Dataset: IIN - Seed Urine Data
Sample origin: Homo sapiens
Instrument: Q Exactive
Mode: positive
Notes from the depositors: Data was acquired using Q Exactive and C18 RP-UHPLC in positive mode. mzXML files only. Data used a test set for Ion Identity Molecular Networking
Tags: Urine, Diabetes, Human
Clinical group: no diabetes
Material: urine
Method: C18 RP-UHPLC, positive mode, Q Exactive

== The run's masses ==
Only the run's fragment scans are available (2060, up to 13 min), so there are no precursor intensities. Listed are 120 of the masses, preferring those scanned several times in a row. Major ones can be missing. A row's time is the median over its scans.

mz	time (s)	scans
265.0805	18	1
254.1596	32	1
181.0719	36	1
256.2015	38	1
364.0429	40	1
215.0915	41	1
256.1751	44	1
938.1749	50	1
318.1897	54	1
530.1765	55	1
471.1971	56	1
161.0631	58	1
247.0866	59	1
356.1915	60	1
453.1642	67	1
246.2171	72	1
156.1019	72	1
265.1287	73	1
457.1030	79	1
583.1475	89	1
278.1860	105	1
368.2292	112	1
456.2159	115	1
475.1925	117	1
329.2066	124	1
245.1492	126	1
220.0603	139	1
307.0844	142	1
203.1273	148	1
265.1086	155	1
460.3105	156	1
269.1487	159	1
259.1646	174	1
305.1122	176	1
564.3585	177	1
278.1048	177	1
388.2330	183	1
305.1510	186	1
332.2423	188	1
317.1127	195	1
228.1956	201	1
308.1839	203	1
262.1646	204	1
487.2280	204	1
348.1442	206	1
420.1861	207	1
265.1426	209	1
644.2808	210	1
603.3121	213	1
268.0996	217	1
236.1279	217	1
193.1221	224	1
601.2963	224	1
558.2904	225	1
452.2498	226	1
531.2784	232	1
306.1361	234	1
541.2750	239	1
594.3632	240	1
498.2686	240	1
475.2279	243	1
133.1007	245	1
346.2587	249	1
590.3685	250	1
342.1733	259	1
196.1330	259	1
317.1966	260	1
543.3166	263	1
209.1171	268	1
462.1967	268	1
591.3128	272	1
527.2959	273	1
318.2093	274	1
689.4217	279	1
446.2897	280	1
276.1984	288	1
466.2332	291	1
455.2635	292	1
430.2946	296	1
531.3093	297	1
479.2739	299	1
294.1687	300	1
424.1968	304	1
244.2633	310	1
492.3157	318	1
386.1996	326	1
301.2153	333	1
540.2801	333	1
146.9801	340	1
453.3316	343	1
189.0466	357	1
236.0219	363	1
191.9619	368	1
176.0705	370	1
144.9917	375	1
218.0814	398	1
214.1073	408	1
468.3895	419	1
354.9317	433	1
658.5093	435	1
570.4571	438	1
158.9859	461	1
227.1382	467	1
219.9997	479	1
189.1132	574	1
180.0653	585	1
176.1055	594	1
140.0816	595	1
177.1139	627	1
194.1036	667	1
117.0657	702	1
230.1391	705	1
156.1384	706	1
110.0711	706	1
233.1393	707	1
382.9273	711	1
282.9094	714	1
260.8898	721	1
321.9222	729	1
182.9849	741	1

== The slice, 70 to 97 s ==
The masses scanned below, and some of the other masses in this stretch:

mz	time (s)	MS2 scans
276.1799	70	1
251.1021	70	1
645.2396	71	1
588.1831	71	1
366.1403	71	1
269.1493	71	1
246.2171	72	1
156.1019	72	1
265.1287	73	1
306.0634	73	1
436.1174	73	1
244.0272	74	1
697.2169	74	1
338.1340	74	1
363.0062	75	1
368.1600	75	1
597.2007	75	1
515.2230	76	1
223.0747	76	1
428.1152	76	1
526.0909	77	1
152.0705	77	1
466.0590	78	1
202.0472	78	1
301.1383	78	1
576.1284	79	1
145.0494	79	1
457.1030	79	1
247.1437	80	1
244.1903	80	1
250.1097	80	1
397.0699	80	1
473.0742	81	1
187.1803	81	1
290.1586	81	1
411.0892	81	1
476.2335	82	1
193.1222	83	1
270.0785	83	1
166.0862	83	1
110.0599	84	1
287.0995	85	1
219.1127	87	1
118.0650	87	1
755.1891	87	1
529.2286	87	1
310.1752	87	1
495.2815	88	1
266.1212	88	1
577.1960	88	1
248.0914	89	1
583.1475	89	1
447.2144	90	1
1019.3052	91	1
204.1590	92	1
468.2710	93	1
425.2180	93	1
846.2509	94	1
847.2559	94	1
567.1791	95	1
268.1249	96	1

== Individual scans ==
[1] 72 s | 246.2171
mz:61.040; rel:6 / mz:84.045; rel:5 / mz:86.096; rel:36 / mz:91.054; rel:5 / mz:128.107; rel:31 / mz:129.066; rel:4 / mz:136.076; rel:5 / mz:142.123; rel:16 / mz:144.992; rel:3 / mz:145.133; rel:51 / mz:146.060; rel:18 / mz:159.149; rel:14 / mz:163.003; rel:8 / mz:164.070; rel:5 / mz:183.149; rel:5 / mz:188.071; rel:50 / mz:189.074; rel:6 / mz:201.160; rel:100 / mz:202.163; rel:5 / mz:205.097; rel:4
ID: Ion C12H28N3O2+, likely [M+NH4]+ of C12H24N2O2; structure open.
Ranked candidates for C12H24N2O2 [M+NH4]+:
0.11 N-[5-(propanoylamino)pentyl]butanamide, CCCC(=O)NCCCCCNC(=O)CC
0.04 CCCCC(=O)NCCCCCNC(C)=O (in silico)
0.85 not listed
Peaks:
m/z 84.045 C4H6NO+
m/z 86.096 C5H12N+
m/z 91.054 C7H7+
m/z 128.107 C7H14NO+
m/z 142.123 C8H16NO+
m/z 145.133 C7H17N2O+
m/z 159.149 C8H19N2O+ (loss of C4H9NO)
m/z 183.149 C10H19N2O+
m/z 201.160 C10H21N2O2+ (loss of C2H7N)

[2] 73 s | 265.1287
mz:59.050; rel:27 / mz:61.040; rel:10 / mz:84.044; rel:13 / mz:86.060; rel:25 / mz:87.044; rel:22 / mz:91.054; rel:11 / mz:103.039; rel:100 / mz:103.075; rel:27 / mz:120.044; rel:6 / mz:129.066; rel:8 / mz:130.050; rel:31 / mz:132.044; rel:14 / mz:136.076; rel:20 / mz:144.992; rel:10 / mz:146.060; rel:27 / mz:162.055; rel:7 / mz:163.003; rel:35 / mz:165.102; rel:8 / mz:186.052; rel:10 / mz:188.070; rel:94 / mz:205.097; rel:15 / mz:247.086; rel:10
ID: Mass differences fit C6H10O5 to 103.075. By mass alone: 165.102 C9H13N2O+, 136.076 C8H10NO+, 130.050 C5H8NO3+, 129.066 C5H9N2O2+, 103.075 C5H11O2+, 103.039 C4H7O3+, 87.044 C4H7O2+, 86.060 C4H8NO+, 84.044 C4H6NO+, 59.050 C3H7O+. Commonly read as 136.076 (tyrosine immonium), though other structures fit.

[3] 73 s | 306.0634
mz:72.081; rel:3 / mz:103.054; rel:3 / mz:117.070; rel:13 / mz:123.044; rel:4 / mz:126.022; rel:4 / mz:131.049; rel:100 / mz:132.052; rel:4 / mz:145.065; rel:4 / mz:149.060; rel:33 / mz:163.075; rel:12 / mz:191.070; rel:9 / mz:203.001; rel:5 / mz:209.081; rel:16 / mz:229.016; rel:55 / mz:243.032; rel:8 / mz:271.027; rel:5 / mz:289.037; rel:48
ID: Best ion formula, uncertain: C11H16NO7S+.
Ranked candidates for C11H12O7S [M+NH4]+:
0.16 O=C1CCC(Cc2ccc(O)c(OS(=O)(=O)O)c2)O1
0.04 O=C1CCC(Cc2ccc(OS(=O)(=O)O)c(O)c2)O1
0.80 not listed
Peaks:
m/z 117.070 C9H9+
m/z 131.049 C9H7O+
m/z 145.065 C10H9O+
m/z 149.060 C9H9O2+
m/z 163.075 C10H11O2+
m/z 203.001 C7H7O5S+
m/z 209.081 C11H13O4+ (loss of H3NO3S)
m/z 229.016 C9H9O5S+ (loss of C2H7NO2)
m/z 243.032 C10H11O5S+ (loss of CH5NO2)
m/z 271.027 C11H11O6S+ (loss of H2O + NH3)
m/z 289.037 C11H13O7S+ (loss of NH3)

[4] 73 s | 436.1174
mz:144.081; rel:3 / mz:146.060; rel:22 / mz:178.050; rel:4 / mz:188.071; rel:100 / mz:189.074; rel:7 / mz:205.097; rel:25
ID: Candidate ion formulas, none certain: C19H22N3O7S+ 0.64. If right, neutral C19H21N3O7S, [M+H]+. If C19H22N3O7S+: assigned ions: 205.097 C11H13N2O2+, 188.071 C11H10NO2+, 146.060 C9H8NO+.

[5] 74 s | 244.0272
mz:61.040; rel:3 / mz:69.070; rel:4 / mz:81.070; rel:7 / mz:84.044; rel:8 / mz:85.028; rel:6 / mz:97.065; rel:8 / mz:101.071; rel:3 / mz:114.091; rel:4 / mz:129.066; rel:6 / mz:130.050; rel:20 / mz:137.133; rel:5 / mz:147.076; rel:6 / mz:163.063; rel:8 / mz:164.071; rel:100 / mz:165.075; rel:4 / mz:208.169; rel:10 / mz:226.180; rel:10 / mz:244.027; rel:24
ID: Candidate ion formulas, none certain: C9H10NO5S+ 0.75. If right, neutral C9H9NO5S, [M+H]+. If C9H10NO5S+: assigned ions: 164.071 C9H10NO2+, 130.050 C5H8NO3+, 97.065 C6H9O+, 85.028 C4H5O2+, 84.044 C4H6NO+, 81.070 C6H9+. Mass differences fit SO3 to 164.071.

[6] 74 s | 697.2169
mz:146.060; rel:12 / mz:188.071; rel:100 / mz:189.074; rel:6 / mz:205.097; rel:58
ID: Candidate ion formulas, none certain: C22H42N4O19P+ 0.20.

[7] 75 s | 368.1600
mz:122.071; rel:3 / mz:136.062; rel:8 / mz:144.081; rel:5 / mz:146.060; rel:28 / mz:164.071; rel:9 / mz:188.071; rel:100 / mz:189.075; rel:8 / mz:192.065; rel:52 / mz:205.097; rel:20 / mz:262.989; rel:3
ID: Ion C20H22N3O4+, likely [M+H]+ of C20H21N3O4; structure open.
Ranked candidates for C20H21N3O4 [M+H]+:
0.44 YW dipeptide, NC(Cc1ccc(O)cc1)C(=O)NC(Cc1c[nH]c2ccccc12)C(=O)O
0.04 Tryptophyltyrosine, NC(Cc1c[nH]c2ccccc12)C(=O)NC(Cc1ccc(O)cc1)C(=O)O
0.03 NC(Cc1ccc(O)cc1)C(=O)OC(=O)C(N)Cc1c[nH]c2ccccc12
0.49 not listed
Peaks:
m/z 144.081 C10H10N+
m/z 146.060 C9H8NO+
m/z 164.071 C9H10NO2+
m/z 188.071 C11H10NO2+
m/z 192.065 C10H10NO3+
m/z 205.097 C11H13N2O2+

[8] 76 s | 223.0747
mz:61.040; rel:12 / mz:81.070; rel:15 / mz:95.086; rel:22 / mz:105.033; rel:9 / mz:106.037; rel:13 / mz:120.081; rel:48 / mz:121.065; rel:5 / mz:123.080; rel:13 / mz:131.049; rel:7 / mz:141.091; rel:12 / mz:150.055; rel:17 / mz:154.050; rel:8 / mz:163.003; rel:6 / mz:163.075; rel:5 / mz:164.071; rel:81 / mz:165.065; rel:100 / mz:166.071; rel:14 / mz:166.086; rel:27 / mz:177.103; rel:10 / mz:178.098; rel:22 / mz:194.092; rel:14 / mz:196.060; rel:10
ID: By mass alone: 141.091 C8H13O2+, 120.081 C8H10N+, 95.086 C7H11+, 81.070 C6H9+. Commonly read as 120.081 (phenylalanine immonium), though other structures fit.

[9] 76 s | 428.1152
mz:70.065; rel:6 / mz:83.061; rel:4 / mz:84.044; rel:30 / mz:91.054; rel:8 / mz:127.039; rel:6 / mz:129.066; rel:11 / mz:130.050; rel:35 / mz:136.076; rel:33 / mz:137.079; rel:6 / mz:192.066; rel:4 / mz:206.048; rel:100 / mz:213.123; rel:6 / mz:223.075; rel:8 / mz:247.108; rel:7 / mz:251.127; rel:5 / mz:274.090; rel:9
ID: By mass alone: 136.076 C8H10NO+, 130.050 C5H8NO3+, 129.066 C5H9N2O2+, 127.039 C6H7O3+, 91.054 C7H7+, 84.044 C4H6NO+, 70.065 C4H8N+. Commonly read as 136.076 (tyrosine immonium), 84.044 (glutamate or glutamine fragment), though other structures fit.

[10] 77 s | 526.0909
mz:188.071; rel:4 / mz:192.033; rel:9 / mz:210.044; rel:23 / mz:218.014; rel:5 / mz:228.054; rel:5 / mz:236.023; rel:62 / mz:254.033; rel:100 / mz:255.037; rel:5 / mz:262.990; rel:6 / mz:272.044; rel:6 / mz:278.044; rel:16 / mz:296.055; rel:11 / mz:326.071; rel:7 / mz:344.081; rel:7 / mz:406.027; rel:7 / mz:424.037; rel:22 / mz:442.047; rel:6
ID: Candidate ion formulas, none certain: C24H20N3O9S+ 0.13.

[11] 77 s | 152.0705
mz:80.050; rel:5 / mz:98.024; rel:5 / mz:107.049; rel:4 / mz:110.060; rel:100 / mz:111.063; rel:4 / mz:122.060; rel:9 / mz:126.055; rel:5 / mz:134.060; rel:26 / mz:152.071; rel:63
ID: Composition C8H10NO2+; not identified further.
Peaks:
m/z 80.050 C5H6N+ (loss of C3H4O2)
m/z 98.024 C4H4NO2+ (loss of C4H6)
m/z 107.049 C7H7O+ (loss of CH3NO)
m/z 110.060 C6H8NO+ (loss of C2H2O)
m/z 122.060 C7H8NO+ (loss of CH2O)
m/z 126.055 C6H8NO2+ (loss of C2H2)
m/z 134.060 C8H8NO+ (loss of H2O)
m/z 152.071 C8H10NO2+ (precursor)

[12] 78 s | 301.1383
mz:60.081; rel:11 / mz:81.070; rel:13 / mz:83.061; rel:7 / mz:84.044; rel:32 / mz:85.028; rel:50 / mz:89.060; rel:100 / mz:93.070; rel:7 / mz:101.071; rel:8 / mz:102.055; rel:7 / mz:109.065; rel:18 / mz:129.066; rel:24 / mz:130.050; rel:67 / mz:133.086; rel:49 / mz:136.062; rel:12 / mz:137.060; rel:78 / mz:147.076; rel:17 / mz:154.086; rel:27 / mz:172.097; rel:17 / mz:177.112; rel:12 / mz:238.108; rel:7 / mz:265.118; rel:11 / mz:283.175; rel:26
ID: Ion C13H21N2O6+, likely [M+H]+ of C13H20N2O6; structure open. Likely class: Carboxylic acids and derivatives.
Peaks:
m/z 60.081 C3H10N+
m/z 81.070 C6H9+
m/z 83.061 C4H7N2+
m/z 84.044 C4H6NO+
m/z 85.028 C4H5O2+
m/z 89.060 C4H9O2+
m/z 93.070 C7H9+
m/z 101.071 C4H9N2O+
m/z 102.055 C4H8NO2+
m/z 109.065 C7H9O+
m/z 129.066 C5H9N2O2+
m/z 130.050 C5H8NO3+
m/z 133.086 C6H13O3+
m/z 137.060 C8H9O2+
m/z 147.076 C5H11N2O3+
m/z 154.086 C8H12NO2+
m/z 172.097 C8H14NO3+
m/z 177.112 C8H17O4+
m/z 238.108 C12H16NO4+ (loss of CH5NO2)
m/z 265.118 C13H17N2O4+ (loss of 2 H2O)

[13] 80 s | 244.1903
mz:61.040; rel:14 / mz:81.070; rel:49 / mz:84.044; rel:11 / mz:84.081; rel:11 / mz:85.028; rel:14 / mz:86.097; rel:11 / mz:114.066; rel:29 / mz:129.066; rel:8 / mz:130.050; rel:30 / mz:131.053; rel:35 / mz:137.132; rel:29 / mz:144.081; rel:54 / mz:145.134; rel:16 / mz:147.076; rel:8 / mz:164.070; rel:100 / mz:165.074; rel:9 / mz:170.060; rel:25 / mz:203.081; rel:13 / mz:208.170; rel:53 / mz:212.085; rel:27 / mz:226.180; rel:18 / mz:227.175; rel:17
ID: Best ion formula, uncertain: C13H26NO3+. Much of the strong signal is not assigned to this ion.

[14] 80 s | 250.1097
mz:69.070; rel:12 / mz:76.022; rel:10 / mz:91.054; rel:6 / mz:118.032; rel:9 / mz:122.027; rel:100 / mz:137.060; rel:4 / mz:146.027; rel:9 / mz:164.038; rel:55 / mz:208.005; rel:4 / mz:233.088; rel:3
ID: Ion C10H20NO4S+, likely [M+H]+ of C10H19NO4S; structure open.
Ranked candidates for C10H19NO4S [M+H]+:
0.17 N-acetylfelinine*, CC(=O)NC(CSC(C)(C)CCO)C(=O)O
0.04 CC(=O)NC(CSCCC(C)(C)O)C(=O)O
0.79 not listed
Peaks:
m/z 69.070 C5H9+
m/z 76.022 C2H6NS+
m/z 91.054 C7H7+
m/z 118.032 C4H8NOS+
m/z 122.027 C3H8NO2S+
m/z 137.060 C8H9O2+
m/z 146.027 C5H8NO2S+
m/z 164.038 C5H10NO3S+ (loss of C5H10O)

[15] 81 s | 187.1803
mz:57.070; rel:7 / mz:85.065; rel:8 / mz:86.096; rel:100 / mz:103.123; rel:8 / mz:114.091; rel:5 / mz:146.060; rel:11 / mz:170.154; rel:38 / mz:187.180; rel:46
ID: Ion C10H23N2O+, likely [M+H]+ of C10H22N2O; structure open.
Ranked candidates for C10H22N2O [M+H]+:
0.08 C5:0 Cadaverine, CCCCC(=O)NCCCCCN (in silico)
0.04 N-(5-aminopentyl)-3-methylbutanamide, CC(C)CC(=O)NCCCCCN (in silico)
0.88 not listed
Peaks:
m/z 57.070 C4H9+
m/z 85.065 C5H9O+
m/z 86.096 C5H12N+
m/z 103.123 C5H15N2+ (loss of C5H8O)
m/z 114.091 C6H12NO+ (loss of C4H11N)
m/z 170.154 C10H20NO+ (loss of NH3)
m/z 187.180 C10H23N2O+ (precursor)

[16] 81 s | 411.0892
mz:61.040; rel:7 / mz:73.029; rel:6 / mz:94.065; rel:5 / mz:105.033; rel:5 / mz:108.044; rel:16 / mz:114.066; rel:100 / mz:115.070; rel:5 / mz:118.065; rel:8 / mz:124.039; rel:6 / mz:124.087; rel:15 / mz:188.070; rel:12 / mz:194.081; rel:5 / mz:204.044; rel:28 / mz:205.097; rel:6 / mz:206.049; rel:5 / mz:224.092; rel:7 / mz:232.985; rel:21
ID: By mass alone: 124.087 C6H10N3+, 124.039 C6H6NO2+, 118.065 C8H8N+, 114.066 C4H8N3O+, 108.044 C6H6NO+, 94.065 C6H8N+, 73.029 C3H5O2+.

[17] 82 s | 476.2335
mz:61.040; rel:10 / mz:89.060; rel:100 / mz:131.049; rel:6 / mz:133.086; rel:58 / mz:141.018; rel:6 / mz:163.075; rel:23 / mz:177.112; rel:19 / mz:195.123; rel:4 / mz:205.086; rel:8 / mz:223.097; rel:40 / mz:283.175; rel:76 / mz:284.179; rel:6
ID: By mass alone: 141.018 C6H5O4+, 133.086 C6H13O3+, 89.060 C4H9O2+. Commonly read as 133.086 (polyethylene glycol unit), 89.060 (polyethylene glycol unit), though other structures fit.

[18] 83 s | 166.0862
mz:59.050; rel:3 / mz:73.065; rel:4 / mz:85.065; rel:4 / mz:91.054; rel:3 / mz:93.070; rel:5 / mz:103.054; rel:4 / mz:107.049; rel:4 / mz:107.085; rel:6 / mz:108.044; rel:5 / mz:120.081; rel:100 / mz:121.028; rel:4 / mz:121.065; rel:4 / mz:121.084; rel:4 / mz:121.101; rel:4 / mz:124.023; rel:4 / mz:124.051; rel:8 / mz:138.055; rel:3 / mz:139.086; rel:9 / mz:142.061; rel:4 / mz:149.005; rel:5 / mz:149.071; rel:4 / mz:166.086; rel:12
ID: Ion C9H12NO2+, likely [M+H]+ of C9H11NO2; structure open.
Ranked candidates for C9H11NO2 [M+H]+:
0.21 Phenylalanine, NC(Cc1ccccc1)C(=O)O
0.79 not listed
Peaks:
m/z 93.070 C7H9+ (loss of C2H3NO2)
m/z 107.085 C8H11+ (loss of CHNO2)
m/z 108.044 C6H6NO+ (loss of C3H6O)
m/z 120.081 C8H10N+ (loss of CH2O2)
m/z 121.065 C8H9O+ (loss of CH3NO)
m/z 166.086 C9H12NO2+ (precursor)

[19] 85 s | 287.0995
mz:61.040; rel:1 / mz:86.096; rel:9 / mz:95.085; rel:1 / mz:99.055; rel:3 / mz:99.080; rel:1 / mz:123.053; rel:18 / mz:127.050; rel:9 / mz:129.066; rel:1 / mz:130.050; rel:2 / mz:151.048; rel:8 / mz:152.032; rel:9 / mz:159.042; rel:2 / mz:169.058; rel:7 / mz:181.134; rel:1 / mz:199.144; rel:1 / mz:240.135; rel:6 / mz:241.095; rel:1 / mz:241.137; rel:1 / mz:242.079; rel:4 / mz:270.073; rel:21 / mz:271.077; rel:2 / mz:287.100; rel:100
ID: C13H16N2O4, seen as [M+Na]+; assigned to Phenylacetylglutamine, NC(=O)CCC(NC(=O)Cc1ccccc1)C(=O)O.
Ranked candidates for C13H16N2O4 [M+Na]+:
0.91 Phenylacetylglutamine, NC(=O)CCC(NC(=O)Cc1ccccc1)C(=O)O
0.09 not listed
Peaks:
m/z 86.096 C5H12N+
m/z 95.085 C7H11+
m/z 99.055 C4H7N2O+
m/z 99.080 C6H11O+
m/z 123.053 C4H8N2NaO+
m/z 127.050 C5H7N2O2+
m/z 129.066 C5H9N2O2+
m/z 130.050 C5H8NO3+ from *C(CCC(N)=O)C(=O)O
m/z 151.048 C5H8N2NaO2+
m/z 152.032 C5H7NNaO3+
m/z 159.042 C8H8NaO2+
m/z 169.058 C5H10N2NaO3+
m/z 241.095 C12H14N2NaO2+ (loss of CH2O2)
m/z 242.079 C12H13NNaO3+ (loss of CH3NO)
m/z 270.073 C13H13NNaO4+ (loss of NH3)
m/z 287.100 C13H16N2NaO4+ (precursor)

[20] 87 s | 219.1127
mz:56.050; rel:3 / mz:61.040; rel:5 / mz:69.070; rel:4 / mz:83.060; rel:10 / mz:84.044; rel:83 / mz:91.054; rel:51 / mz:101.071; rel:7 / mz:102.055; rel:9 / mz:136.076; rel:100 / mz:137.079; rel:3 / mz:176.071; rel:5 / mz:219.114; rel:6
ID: Composition C12H15N2O2+; not identified further.
Peaks:
m/z 83.060 C4H7N2+
m/z 84.044 C4H6NO+
m/z 91.054 C7H7+
m/z 101.071 C4H9N2O+
m/z 102.055 C4H8NO2+
m/z 136.076 C8H10NO+ (loss of C4H5NO)
m/z 176.071 C10H10NO2+ (loss of C2H5N)
m/z 219.114 C12H15N2O2+ (precursor)

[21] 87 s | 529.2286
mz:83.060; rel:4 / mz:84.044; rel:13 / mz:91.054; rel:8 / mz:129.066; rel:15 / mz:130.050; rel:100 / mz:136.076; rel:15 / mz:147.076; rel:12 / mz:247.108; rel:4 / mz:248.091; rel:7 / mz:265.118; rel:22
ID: Elutes with scan 19, and the two masses fit one molecule, C13H16N2O4, as [M+Na]+ there and [2M+H]+ here. That would make the ion C26H33N4O8+.
Peaks:
m/z 84.044 C4H6NO+
m/z 91.054 C7H7+
m/z 129.066 C5H9N2O2+
m/z 130.050 C5H8NO3+
m/z 136.076 C8H10NO+
m/z 147.076 C5H11N2O3+
m/z 247.108 C13H15N2O3+
m/z 248.091 C13H14NO4+
m/z 265.118 C13H17N2O4+

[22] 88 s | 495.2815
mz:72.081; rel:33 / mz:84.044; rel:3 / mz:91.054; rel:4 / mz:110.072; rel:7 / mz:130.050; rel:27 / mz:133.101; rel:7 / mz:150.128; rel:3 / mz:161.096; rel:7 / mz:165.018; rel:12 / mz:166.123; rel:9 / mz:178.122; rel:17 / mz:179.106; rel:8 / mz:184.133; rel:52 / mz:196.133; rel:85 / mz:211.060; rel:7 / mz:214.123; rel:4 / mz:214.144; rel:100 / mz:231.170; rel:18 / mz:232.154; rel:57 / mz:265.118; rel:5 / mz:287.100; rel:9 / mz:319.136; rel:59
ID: By mass alone: 166.123 C10H16NO+, 133.101 C10H13+, 130.050 C5H8NO3+, 72.081 C4H10N+.

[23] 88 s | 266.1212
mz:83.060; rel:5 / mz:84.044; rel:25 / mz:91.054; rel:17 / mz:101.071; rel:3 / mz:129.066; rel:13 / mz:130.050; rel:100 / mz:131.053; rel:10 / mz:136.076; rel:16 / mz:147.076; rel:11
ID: Likely Phenylacetylglutamine, NC(=O)CCC(NC(=O)Cc1ccccc1)C(=O)O (C13H16N2O4, [M+H]+). The selected precursor is its M+1 isotope peak.

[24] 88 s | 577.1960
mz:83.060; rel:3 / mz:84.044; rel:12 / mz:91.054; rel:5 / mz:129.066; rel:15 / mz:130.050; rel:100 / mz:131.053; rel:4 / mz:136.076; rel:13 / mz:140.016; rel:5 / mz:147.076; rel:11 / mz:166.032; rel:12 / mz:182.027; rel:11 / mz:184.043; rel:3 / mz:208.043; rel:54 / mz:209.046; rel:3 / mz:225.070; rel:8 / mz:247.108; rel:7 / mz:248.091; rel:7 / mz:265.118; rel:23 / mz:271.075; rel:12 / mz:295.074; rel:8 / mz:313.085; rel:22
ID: Candidate ion formulas, none certain: C26H33N4O9S+ 0.10. By mass alone: 147.076 C5H11N2O3+, 136.076 C8H10NO+, 130.050 C5H8NO3+, 129.066 C5H9N2O2+, 91.054 C7H7+, 84.044 C4H6NO+.

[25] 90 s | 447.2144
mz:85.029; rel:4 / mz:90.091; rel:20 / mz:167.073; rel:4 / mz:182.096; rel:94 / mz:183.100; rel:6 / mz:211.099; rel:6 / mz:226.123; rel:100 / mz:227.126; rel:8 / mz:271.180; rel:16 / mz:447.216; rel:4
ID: Best ion formula, uncertain: C23H31N2O7+.
Ranked candidates for C23H30N2O7 [M]+:
0.22 CC(OCC[N+](C)(C)C1OC(C(=O)[O-])C(O)C(O)C1O)(c1ccccc1)c1ccccn1
0.78 not listed
Peaks:
m/z 85.029 C4H5O2+
m/z 90.091 C4H12NO+
m/z 182.096 C13H12N+
m/z 226.123 C15H16NO+
m/z 271.180 C17H23N2O+
m/z 447.216 C23H31N2O7+ (precursor)

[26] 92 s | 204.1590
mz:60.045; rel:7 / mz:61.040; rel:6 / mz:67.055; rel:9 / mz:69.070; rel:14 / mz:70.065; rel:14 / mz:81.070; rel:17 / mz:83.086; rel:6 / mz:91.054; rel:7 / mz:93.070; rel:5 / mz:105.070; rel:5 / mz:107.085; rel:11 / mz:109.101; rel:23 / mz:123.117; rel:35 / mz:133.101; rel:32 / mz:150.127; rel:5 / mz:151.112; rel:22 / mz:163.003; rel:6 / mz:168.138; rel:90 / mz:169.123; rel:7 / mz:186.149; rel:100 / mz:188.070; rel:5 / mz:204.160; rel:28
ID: Composition C10H22NO3+; not identified further.
Peaks:
m/z 60.045 C2H6NO+
m/z 67.055 C5H7+
m/z 69.070 C5H9+
m/z 70.065 C4H8N+
m/z 81.070 C6H9+
m/z 83.086 C6H11+
m/z 91.054 C7H7+
m/z 93.070 C7H9+
m/z 105.070 C8H9+
m/z 107.085 C8H11+
m/z 109.101 C8H13+
m/z 123.117 C9H15+
m/z 133.101 C10H13+
m/z 150.127 C10H16N+ (loss of 3 H2O)
m/z 151.112 C10H15O+ (loss of 2 H2O + NH3)
m/z 168.138 C10H18NO+ (loss of 2 H2O)
m/z 169.123 C10H17O2+ (loss of H2O + NH3)
m/z 186.149 C10H20NO2+ (loss of H2O)
m/z 204.160 C10H22NO3+ (precursor)

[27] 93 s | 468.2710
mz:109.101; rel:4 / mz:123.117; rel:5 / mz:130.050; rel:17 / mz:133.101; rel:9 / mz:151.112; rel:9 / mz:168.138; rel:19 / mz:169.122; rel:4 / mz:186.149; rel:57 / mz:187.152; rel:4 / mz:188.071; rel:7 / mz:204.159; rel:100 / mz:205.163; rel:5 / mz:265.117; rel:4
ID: By mass alone: 168.138 C10H18NO+, 151.112 C10H15O+, 133.101 C10H13+, 130.050 C5H8NO3+, 123.117 C9H15+.

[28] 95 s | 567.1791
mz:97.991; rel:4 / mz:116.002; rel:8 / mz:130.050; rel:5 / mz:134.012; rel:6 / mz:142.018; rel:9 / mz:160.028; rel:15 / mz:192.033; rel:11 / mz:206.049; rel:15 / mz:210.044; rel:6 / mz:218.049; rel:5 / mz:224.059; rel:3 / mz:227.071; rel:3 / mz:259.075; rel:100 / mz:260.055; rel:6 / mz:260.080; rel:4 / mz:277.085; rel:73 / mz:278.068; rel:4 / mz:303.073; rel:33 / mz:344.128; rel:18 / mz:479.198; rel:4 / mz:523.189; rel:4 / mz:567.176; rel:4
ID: Candidate ion formulas, none certain: C18H36N2O16P+ 0.20.

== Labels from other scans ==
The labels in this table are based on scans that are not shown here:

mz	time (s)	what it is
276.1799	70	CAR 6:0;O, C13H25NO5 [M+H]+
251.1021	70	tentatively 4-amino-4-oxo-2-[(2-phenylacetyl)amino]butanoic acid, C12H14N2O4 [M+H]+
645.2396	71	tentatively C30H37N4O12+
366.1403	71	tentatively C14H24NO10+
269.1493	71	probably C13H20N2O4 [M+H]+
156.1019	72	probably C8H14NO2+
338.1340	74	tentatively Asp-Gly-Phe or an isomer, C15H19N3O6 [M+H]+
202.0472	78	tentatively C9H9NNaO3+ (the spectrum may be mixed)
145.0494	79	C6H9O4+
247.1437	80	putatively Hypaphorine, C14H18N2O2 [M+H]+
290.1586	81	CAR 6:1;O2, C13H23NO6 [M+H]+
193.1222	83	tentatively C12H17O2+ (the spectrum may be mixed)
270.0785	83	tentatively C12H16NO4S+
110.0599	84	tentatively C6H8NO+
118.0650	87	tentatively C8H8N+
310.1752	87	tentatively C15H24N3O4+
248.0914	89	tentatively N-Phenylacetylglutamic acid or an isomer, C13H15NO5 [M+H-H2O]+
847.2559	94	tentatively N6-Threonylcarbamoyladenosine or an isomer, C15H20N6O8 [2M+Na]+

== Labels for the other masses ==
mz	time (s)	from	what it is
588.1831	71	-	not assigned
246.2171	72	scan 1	probably C12H24N2O2 [M+NH4]+
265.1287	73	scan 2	not assigned
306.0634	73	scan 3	tentatively C11H16NO7S+
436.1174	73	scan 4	not assigned
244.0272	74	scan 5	not assigned
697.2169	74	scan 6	not assigned
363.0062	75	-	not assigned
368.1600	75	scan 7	probably C20H21N3O4 [M+H]+
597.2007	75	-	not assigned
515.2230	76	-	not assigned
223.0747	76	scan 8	not assigned
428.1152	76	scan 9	not assigned
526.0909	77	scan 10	not assigned
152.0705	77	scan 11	C8H10NO2+
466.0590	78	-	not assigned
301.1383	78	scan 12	probably C13H20N2O6 [M+H]+
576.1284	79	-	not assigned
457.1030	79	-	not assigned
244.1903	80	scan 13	tentatively C13H26NO3+ (the spectrum may be mixed)
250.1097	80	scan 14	probably C10H19NO4S [M+H]+
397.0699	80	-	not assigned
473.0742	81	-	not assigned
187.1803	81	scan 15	probably C10H22N2O [M+H]+
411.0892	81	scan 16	not assigned
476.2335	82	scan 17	not assigned
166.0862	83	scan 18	probably C9H11NO2 [M+H]+
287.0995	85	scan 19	Phenylacetylglutamine, C13H16N2O4 [M+Na]+
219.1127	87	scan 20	C12H15N2O2+
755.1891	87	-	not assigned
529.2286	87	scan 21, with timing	probably [2M+H]+ of the molecule that gives 287.0995 (Phenylacetylglutamine)
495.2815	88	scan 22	not assigned
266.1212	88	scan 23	perhaps an isotope peak of C13H17N2O4+
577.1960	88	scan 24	not assigned
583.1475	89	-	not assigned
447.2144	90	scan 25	tentatively C23H31N2O7+
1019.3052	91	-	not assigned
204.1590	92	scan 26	C10H22NO3+
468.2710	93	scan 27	not assigned
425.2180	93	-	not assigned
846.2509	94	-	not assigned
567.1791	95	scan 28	not assigned
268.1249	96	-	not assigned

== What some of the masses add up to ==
- At 85 s, 2 masses probably come from one molecule, Phenylacetylglutamine (C13H16N2O4): 287.0995 [M+Na]+ and 529.2286 [2M+H]+.